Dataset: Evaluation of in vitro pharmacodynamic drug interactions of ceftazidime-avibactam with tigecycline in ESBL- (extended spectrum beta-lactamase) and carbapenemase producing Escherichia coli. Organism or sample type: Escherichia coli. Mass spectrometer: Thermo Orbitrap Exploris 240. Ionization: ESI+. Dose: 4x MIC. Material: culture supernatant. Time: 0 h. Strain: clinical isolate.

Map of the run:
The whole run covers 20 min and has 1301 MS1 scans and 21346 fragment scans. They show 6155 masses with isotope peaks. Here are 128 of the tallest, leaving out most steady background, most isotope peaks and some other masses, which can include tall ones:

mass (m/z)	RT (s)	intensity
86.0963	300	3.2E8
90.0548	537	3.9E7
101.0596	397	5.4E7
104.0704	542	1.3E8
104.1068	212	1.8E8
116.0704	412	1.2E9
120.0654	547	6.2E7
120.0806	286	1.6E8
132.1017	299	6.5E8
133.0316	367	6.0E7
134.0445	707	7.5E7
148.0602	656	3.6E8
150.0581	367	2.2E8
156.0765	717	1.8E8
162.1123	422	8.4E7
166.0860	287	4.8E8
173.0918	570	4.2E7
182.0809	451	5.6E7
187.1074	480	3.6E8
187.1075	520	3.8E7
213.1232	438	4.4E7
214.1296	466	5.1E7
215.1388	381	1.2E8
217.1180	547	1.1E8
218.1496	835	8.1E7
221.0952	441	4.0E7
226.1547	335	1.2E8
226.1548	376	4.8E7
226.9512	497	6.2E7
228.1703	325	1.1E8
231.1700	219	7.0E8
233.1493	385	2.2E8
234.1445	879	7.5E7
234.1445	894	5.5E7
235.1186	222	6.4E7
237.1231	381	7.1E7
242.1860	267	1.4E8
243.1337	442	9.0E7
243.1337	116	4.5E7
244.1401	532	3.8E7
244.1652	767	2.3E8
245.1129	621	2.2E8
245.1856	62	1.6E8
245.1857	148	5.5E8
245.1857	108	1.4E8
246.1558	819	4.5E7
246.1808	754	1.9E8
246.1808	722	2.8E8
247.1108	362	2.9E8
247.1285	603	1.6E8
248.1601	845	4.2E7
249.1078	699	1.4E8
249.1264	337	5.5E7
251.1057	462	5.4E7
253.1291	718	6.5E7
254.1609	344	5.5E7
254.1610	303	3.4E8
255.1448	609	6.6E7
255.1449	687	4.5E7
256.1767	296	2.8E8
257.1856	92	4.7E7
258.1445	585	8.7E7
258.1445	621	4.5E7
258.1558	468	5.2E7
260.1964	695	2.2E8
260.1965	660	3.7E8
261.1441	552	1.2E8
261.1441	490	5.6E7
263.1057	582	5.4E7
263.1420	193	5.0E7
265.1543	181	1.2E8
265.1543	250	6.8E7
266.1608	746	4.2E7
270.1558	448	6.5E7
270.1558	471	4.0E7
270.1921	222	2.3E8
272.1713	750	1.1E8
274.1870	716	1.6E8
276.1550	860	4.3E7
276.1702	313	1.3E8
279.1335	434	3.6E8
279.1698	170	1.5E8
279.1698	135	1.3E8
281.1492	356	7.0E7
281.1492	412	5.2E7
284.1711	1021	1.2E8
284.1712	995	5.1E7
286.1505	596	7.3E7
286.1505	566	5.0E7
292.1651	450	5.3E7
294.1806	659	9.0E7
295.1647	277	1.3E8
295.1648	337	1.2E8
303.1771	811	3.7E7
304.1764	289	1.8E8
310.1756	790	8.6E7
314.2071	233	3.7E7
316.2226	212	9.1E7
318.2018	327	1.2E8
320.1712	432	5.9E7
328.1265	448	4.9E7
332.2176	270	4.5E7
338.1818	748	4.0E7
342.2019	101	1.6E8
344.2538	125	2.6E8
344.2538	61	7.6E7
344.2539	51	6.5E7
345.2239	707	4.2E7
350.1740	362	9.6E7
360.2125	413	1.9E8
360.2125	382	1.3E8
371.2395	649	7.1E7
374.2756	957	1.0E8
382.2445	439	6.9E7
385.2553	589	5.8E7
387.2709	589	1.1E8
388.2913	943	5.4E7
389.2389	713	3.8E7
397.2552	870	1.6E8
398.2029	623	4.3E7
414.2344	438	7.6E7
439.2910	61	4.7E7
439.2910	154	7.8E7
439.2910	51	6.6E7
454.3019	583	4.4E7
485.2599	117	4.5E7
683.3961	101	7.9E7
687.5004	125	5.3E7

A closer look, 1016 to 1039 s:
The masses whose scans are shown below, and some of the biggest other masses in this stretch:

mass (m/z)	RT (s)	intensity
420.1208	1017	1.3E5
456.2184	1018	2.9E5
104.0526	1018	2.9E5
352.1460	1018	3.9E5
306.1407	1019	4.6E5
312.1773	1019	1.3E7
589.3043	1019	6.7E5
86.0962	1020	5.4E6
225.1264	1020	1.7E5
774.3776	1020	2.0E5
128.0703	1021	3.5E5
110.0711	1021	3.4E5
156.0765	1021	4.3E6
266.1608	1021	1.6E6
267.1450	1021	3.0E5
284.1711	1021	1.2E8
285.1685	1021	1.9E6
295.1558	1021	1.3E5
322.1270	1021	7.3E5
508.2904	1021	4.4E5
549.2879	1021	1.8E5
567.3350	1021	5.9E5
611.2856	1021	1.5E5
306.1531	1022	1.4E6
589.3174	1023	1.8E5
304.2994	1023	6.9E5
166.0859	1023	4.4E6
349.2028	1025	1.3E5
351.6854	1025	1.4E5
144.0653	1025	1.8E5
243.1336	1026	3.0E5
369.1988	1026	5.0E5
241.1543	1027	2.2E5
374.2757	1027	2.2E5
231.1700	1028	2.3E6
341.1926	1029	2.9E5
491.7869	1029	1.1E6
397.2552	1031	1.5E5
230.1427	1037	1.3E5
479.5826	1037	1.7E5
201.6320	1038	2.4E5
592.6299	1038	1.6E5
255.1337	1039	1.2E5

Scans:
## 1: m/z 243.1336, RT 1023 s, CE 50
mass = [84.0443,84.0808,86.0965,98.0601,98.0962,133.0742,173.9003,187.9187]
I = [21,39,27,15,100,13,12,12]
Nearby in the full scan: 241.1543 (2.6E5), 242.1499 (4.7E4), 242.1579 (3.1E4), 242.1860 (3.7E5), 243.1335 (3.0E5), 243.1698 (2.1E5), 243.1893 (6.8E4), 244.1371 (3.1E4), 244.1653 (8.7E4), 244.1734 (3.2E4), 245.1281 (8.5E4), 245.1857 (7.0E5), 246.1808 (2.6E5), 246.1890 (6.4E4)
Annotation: Composition C11H19N2O4+; not identified further.
Fragment ions:
- 84.0443 C4H6NO+
- 84.0808 C5H10N+
- 86.0965 C5H12N+
- 98.0601 C5H8NO+
- 98.0962 C6H12N+

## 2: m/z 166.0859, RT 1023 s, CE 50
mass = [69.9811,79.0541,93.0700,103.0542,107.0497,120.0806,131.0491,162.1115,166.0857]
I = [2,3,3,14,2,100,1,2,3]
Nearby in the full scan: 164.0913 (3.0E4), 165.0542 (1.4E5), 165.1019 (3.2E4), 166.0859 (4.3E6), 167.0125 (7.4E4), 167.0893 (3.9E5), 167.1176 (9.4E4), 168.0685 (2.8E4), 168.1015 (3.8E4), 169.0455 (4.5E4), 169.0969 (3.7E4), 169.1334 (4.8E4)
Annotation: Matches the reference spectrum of Phenylalanine. Formula C9H11NO2, ion [M+H]+, structure NC(Cc1ccccc1)C(=O)O. (Organic acids and derivatives / Carboxylic acids and derivatives).
Fragment ions:
- 79.0541 C6H7+ (C3H5NO2 lost)
- 93.0700 C7H9+ (C2H3NO2 lost)
- 103.0542 C8H7+ (CH5NO2 lost)
- 107.0497 C7H7O+ (C2H5NO lost)
- 120.0806 C8H10N+ (CH2O2 lost)
- 131.0491 C9H7O+ (H2O + NH3 lost)
- 166.0857 C9H12NO2+ (precursor)

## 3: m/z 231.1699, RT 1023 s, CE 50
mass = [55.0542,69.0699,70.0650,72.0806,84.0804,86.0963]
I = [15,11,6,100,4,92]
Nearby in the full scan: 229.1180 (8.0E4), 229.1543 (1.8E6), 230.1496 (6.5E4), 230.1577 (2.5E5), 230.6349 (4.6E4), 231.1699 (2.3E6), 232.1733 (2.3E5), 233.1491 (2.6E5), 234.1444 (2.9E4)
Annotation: Tentative: ValylIsoleucine (C11H22N2O3, [M+H]+), CCC(C)C(NC(=O)C(N)C(C)C)C(=O)O, or a close isomer. Class: Carboxylic acids and derivatives.
Fragment ions:
- 55.0542 C4H7+
- 70.0650 C4H8N+
- 72.0806 C4H10N+
- 84.0804 C5H10N+
- 86.0963 C5H12N+

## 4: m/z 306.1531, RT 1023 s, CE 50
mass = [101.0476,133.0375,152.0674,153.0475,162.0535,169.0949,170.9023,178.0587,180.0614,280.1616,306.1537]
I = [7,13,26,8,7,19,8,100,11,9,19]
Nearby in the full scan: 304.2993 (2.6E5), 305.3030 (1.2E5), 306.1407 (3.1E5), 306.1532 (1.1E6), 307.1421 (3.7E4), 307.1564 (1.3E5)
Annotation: Ion C12H21N5NaO3+, likely [M+Na]+ of C12H21N5O3; structure open. Likely class: Carboxylic acids and derivatives.
Fragment ions:
- 133.0375 C5H6N2NaO+
- 152.0674 C6H11NNaO2+
- 169.0949 C6H14N2NaO2+
- 178.0587 C6H9N3NaO2+
- 306.1537 C12H21N5NaO3+ (precursor)
Structure candidates for C12H21N5O3 [M+Na]+, most likely first:
- lysylhistidine, NCCCCC(N)C(=O)NC(Cc1cnc[nH]1)C(=O)O: 0.28
- Histidinyl-Lysine, NCCCCC(NC(=O)C(N)Cc1c[nH]cn1)C(=O)O: 0.06
- other: 0.66

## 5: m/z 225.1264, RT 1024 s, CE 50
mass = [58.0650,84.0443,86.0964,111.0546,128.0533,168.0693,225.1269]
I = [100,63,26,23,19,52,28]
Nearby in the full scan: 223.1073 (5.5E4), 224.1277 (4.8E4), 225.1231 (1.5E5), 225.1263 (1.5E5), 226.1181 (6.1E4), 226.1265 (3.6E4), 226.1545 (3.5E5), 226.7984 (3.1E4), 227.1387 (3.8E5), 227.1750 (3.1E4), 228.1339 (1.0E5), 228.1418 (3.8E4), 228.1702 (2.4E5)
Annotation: Composition C8H21N2O3S+; not identified further. Likely class: Organic sulfonic acids and derivatives.
Fragment ions:
- 58.0650 C3H8N+
- 84.0443 C4H6NO+
- 86.0964 C5H12N+
- 111.0546 C5H7N2O+
- 128.0533 C6H10NS+
- 168.0693 C5H14NO3S+ (C3H7N lost)
- 225.1269 C8H21N2O3S+ (precursor)

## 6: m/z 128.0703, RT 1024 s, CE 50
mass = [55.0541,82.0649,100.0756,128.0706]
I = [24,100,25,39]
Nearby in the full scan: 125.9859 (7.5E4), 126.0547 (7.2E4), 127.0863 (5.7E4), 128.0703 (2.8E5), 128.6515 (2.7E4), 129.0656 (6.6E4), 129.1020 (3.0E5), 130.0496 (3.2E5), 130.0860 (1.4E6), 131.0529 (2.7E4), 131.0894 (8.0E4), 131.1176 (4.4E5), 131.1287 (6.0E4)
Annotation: Composition C6H10NO2+; not identified further.
Fragment ions:
- 55.0541 C4H7+ (C2H3NO2 lost)
- 82.0649 C5H8N+ (CH2O2 lost)
- 100.0756 C5H10NO+ (CO lost)
- 128.0706 C6H10NO2+ (precursor)
Structure candidates, most likely first:
- O=C(O)C1=NCCCC1 as [M+H]+: 0.31
- Isoguvacine, O=C(O)C1=CCNCC1 as [M+H]+: 0.07
- O=C(O)C1CCC(O)CN1 as [M+H-H2O]+: 0.04
- 4-Methylene-proline, C=C1CNC(C(=O)O)C1 as [M+H]+: 0.04
- other: 0.54

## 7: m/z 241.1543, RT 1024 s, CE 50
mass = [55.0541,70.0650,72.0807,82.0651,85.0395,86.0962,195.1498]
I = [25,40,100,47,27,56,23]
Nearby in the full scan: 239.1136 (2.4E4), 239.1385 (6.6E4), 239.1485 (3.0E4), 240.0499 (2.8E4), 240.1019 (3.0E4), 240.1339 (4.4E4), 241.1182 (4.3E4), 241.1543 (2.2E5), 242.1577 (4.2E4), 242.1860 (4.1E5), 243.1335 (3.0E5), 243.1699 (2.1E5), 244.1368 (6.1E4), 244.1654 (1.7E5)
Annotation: Composition C12H21N2O3+; not identified further. Likely class: Carboxylic acids and derivatives.
Fragment ions:
- 55.0541 C4H7+
- 70.0650 C4H8N+
- 72.0807 C4H10N+
- 82.0651 C5H8N+
- 85.0395 C3H5N2O+
- 86.0962 C5H12N+
- 195.1498 C11H19N2O+ (CH2O2 lost)

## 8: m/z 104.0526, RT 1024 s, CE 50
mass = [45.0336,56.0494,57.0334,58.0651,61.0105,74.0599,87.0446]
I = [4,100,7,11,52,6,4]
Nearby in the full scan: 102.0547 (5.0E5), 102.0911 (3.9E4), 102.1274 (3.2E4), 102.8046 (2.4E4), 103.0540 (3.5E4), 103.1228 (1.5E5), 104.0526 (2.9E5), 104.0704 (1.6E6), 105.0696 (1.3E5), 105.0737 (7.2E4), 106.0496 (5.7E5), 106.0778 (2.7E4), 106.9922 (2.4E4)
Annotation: Composition C4H10NS+; not identified further. May be an in-source fragment.
Fragment ions:
- 56.0494 C3H6N+ (CH4S lost)
- 58.0651 C3H8N+ (CH2S lost)
- 61.0105 C2H5S+ (C2H5N lost)

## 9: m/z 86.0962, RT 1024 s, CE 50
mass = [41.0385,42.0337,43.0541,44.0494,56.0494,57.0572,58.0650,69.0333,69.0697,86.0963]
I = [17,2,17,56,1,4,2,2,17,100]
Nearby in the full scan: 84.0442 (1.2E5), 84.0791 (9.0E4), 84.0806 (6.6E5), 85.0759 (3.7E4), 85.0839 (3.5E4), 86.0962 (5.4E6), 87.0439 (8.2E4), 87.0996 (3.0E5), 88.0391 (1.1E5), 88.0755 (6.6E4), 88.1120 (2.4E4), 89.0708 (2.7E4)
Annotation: Composition C5H12N+; not identified further. May be an in-source fragment.
Fragment ions:
- 41.0385 C3H5+ (C2H7N lost)
- 43.0541 C3H7+ (C2H5N lost)
- 44.0494 C2H6N+ (C3H6 lost)
- 58.0650 C3H8N+ (C2H4 lost)
- 69.0697 C5H9+ (NH3 lost)
- 86.0963 C5H12N+ (precursor)

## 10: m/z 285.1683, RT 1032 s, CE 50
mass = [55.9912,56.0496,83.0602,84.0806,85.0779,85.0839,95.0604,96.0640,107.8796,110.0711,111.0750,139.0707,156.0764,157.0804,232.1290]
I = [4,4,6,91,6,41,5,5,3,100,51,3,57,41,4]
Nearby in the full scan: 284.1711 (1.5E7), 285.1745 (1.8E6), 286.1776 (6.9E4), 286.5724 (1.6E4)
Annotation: Low-mass fragments fit 156.0764 C6H10N3O2+, 110.0711 C5H8N3+, 95.0604 C5H7N2+, 84.0806 C5H10N+, 83.0602 C4H7N2+. No formula scored well. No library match. The spectrum may be mixed.

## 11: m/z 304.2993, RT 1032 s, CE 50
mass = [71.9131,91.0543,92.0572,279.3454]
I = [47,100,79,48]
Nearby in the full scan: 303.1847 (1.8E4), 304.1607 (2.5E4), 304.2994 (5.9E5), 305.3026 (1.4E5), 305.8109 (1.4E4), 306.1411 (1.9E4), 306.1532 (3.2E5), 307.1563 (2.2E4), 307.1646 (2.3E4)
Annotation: Best ion formula, uncertain: C21H38N+. Some main peaks are unassigned, so the spectrum may be mixed.

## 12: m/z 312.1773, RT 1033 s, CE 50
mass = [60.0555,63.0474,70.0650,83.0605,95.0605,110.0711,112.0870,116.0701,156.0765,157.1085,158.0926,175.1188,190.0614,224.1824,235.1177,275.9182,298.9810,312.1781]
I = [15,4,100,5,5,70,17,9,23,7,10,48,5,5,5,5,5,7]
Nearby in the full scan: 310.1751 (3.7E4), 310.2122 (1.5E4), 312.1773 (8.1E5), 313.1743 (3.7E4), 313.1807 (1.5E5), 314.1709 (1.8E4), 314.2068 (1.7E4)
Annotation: Tentatively arginylhistidine, N=C(N)NCCCC(N)C(=O)NC(Cc1cnc[nH]1)C(=O)O or a related isomer (C12H21N7O3, [M+H]+). Likely class: Carboxylic acids and derivatives.
Fragment ions:
- 70.0650 C4H8N+
- 83.0605 C4H7N2+
- 95.0605 C5H7N2+
- 110.0711 C5H8N3+
- 112.0870 C5H10N3+
- 116.0701 C5H10NO2+
- 156.0765 C6H10N3O2+
- 157.1085 C6H13N4O+
- 158.0926 C6H12N3O2+
- 175.1188 C6H15N4O2+
- 190.0614 C9H8N3O2+
- 312.1781 C12H22N7O3+ (precursor)
Structure candidates for C12H21N7O3 [M+H]+, most likely first:
- arginylhistidine, N=C(N)NCCCC(N)C(=O)NC(Cc1cnc[nH]1)C(=O)O: 0.32
- histidylarginine, NC(N)=NCCCC(NC(=O)C(N)Cc1cnc[nH]1)C(=O)O: 0.05
- other: 0.63

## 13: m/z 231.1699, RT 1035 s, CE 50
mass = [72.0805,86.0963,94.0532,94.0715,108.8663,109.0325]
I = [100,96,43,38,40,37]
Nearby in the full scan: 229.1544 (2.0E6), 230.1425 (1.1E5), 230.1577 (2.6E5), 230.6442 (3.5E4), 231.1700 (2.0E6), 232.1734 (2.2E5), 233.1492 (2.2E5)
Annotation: Best ion formula, uncertain: C11H23N2O3+. Likely class: Carboxylic acids and derivatives.
Fragment ions:
- 72.0805 C4H10N+
- 86.0963 C5H12N+
- 94.0532 C5H6N2+•
Structure candidates for C11H22N2O3 [M+H]+, most likely first:
- Valylleucine, CC(C)CC(NC(=O)C(N)C(C)C)C(=O)O: 0.20
- other: 0.80

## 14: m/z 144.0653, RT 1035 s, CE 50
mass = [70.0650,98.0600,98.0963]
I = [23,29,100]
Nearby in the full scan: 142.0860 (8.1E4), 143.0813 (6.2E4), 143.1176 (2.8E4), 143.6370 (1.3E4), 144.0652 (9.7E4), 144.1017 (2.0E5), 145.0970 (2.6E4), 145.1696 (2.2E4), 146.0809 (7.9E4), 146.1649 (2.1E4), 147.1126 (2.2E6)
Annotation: Ion C6H10NO3+, likely [M+H]+ of C6H9NO3; structure open. Some main peaks are unassigned, so the spectrum may be mixed. The spectrum may be mixed.

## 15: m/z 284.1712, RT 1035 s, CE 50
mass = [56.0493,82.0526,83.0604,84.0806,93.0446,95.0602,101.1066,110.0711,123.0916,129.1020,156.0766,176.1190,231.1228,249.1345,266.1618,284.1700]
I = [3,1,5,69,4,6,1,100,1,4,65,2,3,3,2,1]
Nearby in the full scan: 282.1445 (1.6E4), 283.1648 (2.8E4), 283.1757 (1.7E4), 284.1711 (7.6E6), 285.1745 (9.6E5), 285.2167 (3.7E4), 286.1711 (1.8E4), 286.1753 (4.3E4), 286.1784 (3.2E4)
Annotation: Elutes with scan 4, and the two masses fit one molecule, C12H21N5O3, as [M+Na]+ there and [M+H]+ here. [M+H]+ of C12H21N5O3; probably lysylhistidine, NCCCCC(N)C(=O)NC(Cc1cnc[nH]1)C(=O)O or a near isomer. Likely class: Carboxylic acids and derivatives.
Fragment ions:
- 83.0604 C4H7N2+
- 84.0806 C5H10N+
- 95.0602 C5H7N2+
- 110.0711 C5H8N3+
- 129.1020 C6H13N2O+
- 156.0766 C6H10N3O2+
- 284.1700 C12H22N5O3+ (precursor)

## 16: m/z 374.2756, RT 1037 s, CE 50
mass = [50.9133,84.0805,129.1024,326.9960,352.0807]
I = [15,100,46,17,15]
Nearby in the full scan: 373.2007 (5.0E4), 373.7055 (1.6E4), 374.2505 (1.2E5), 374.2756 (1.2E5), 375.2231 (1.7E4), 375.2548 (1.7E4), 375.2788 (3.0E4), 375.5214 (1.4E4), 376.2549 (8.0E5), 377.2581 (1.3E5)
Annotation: Best ion formula, uncertain: C17H36N5O4+.
Fragment ions:
- 84.0805 C5H10N+
- 129.1024 C6H13N2O+
Structure candidates for C17H35N5O4 [M+H]+, most likely first:
- lysylvalyllysine, CC(C)C(NC(=O)C(N)CCCCN)C(=O)NC(CCCCN)C(=O)O: 0.37
- other: 0.63

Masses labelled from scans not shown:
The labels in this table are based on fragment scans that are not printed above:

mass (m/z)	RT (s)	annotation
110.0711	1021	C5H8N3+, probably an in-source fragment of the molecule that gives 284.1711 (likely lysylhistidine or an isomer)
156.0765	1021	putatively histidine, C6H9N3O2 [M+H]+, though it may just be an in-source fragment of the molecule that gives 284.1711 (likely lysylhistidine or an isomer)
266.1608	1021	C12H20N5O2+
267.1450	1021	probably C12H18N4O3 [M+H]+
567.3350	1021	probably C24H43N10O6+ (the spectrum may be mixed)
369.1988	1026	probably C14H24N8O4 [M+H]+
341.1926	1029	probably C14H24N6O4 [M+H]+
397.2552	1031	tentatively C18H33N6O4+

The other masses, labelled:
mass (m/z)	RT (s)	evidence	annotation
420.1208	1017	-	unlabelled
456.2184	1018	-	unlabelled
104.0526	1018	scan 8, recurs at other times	C4H10NS+ (perhaps background, or a peak's tail)
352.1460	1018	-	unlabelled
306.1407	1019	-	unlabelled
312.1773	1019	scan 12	tentatively arginylhistidine or an isomer, C12H21N7O3 [M+H]+
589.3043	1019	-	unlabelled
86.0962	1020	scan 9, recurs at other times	C5H12N+ (perhaps background, or a peak's tail)
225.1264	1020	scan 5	C8H21N2O3S+
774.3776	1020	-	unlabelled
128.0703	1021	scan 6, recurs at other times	C6H10NO2+ (perhaps background, or a peak's tail)
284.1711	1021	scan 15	likely lysylhistidine or an isomer, C12H21N5O3 [M+H]+
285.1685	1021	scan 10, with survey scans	probably an isotope peak of 284.1711
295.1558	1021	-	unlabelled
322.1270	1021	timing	probably [M+K]+ of the molecule that gives 284.1711 (likely lysylhistidine or an isomer)
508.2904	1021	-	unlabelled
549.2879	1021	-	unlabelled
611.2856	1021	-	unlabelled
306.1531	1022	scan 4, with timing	probably [M+Na]+ of the molecule that gives 284.1711 (likely lysylhistidine or an isomer)
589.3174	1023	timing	probably [2M+Na]+ of the molecule that gives 284.1711 (likely lysylhistidine or an isomer)
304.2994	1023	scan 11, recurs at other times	tentatively C21H38N+ (the spectrum may be mixed) (perhaps background, or a peak's tail)
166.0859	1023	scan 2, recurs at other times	putatively Phenylalanine, C9H11NO2 [M+H]+ (perhaps background, or a peak's tail)
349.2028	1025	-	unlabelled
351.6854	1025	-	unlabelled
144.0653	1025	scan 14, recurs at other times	probably C6H9NO3 [M+H]+ (the spectrum may be mixed) (perhaps background, or a peak's tail)
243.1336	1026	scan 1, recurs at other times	C11H19N2O4+ (perhaps background, or a peak's tail)
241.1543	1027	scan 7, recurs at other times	C12H21N2O3+ (perhaps background, or a peak's tail)
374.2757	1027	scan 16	tentatively C17H36N5O4+
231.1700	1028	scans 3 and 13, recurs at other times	tentatively ValylIsoleucine or an isomer, C11H22N2O3 [M+H]+ (perhaps background, or a peak's tail)
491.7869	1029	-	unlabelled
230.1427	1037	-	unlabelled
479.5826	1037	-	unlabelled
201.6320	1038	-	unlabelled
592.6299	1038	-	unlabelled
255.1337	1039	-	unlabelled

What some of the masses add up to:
- At 1021 s, 5 masses probably come from one molecule, likely lysylhistidine or an isomer (C12H21N5O3): 284.1711 [M+H]+, 306.1531 [M+Na]+, 322.1270 [M+K]+, 589.3174 [2M+Na]+ and 110.0711 fragment.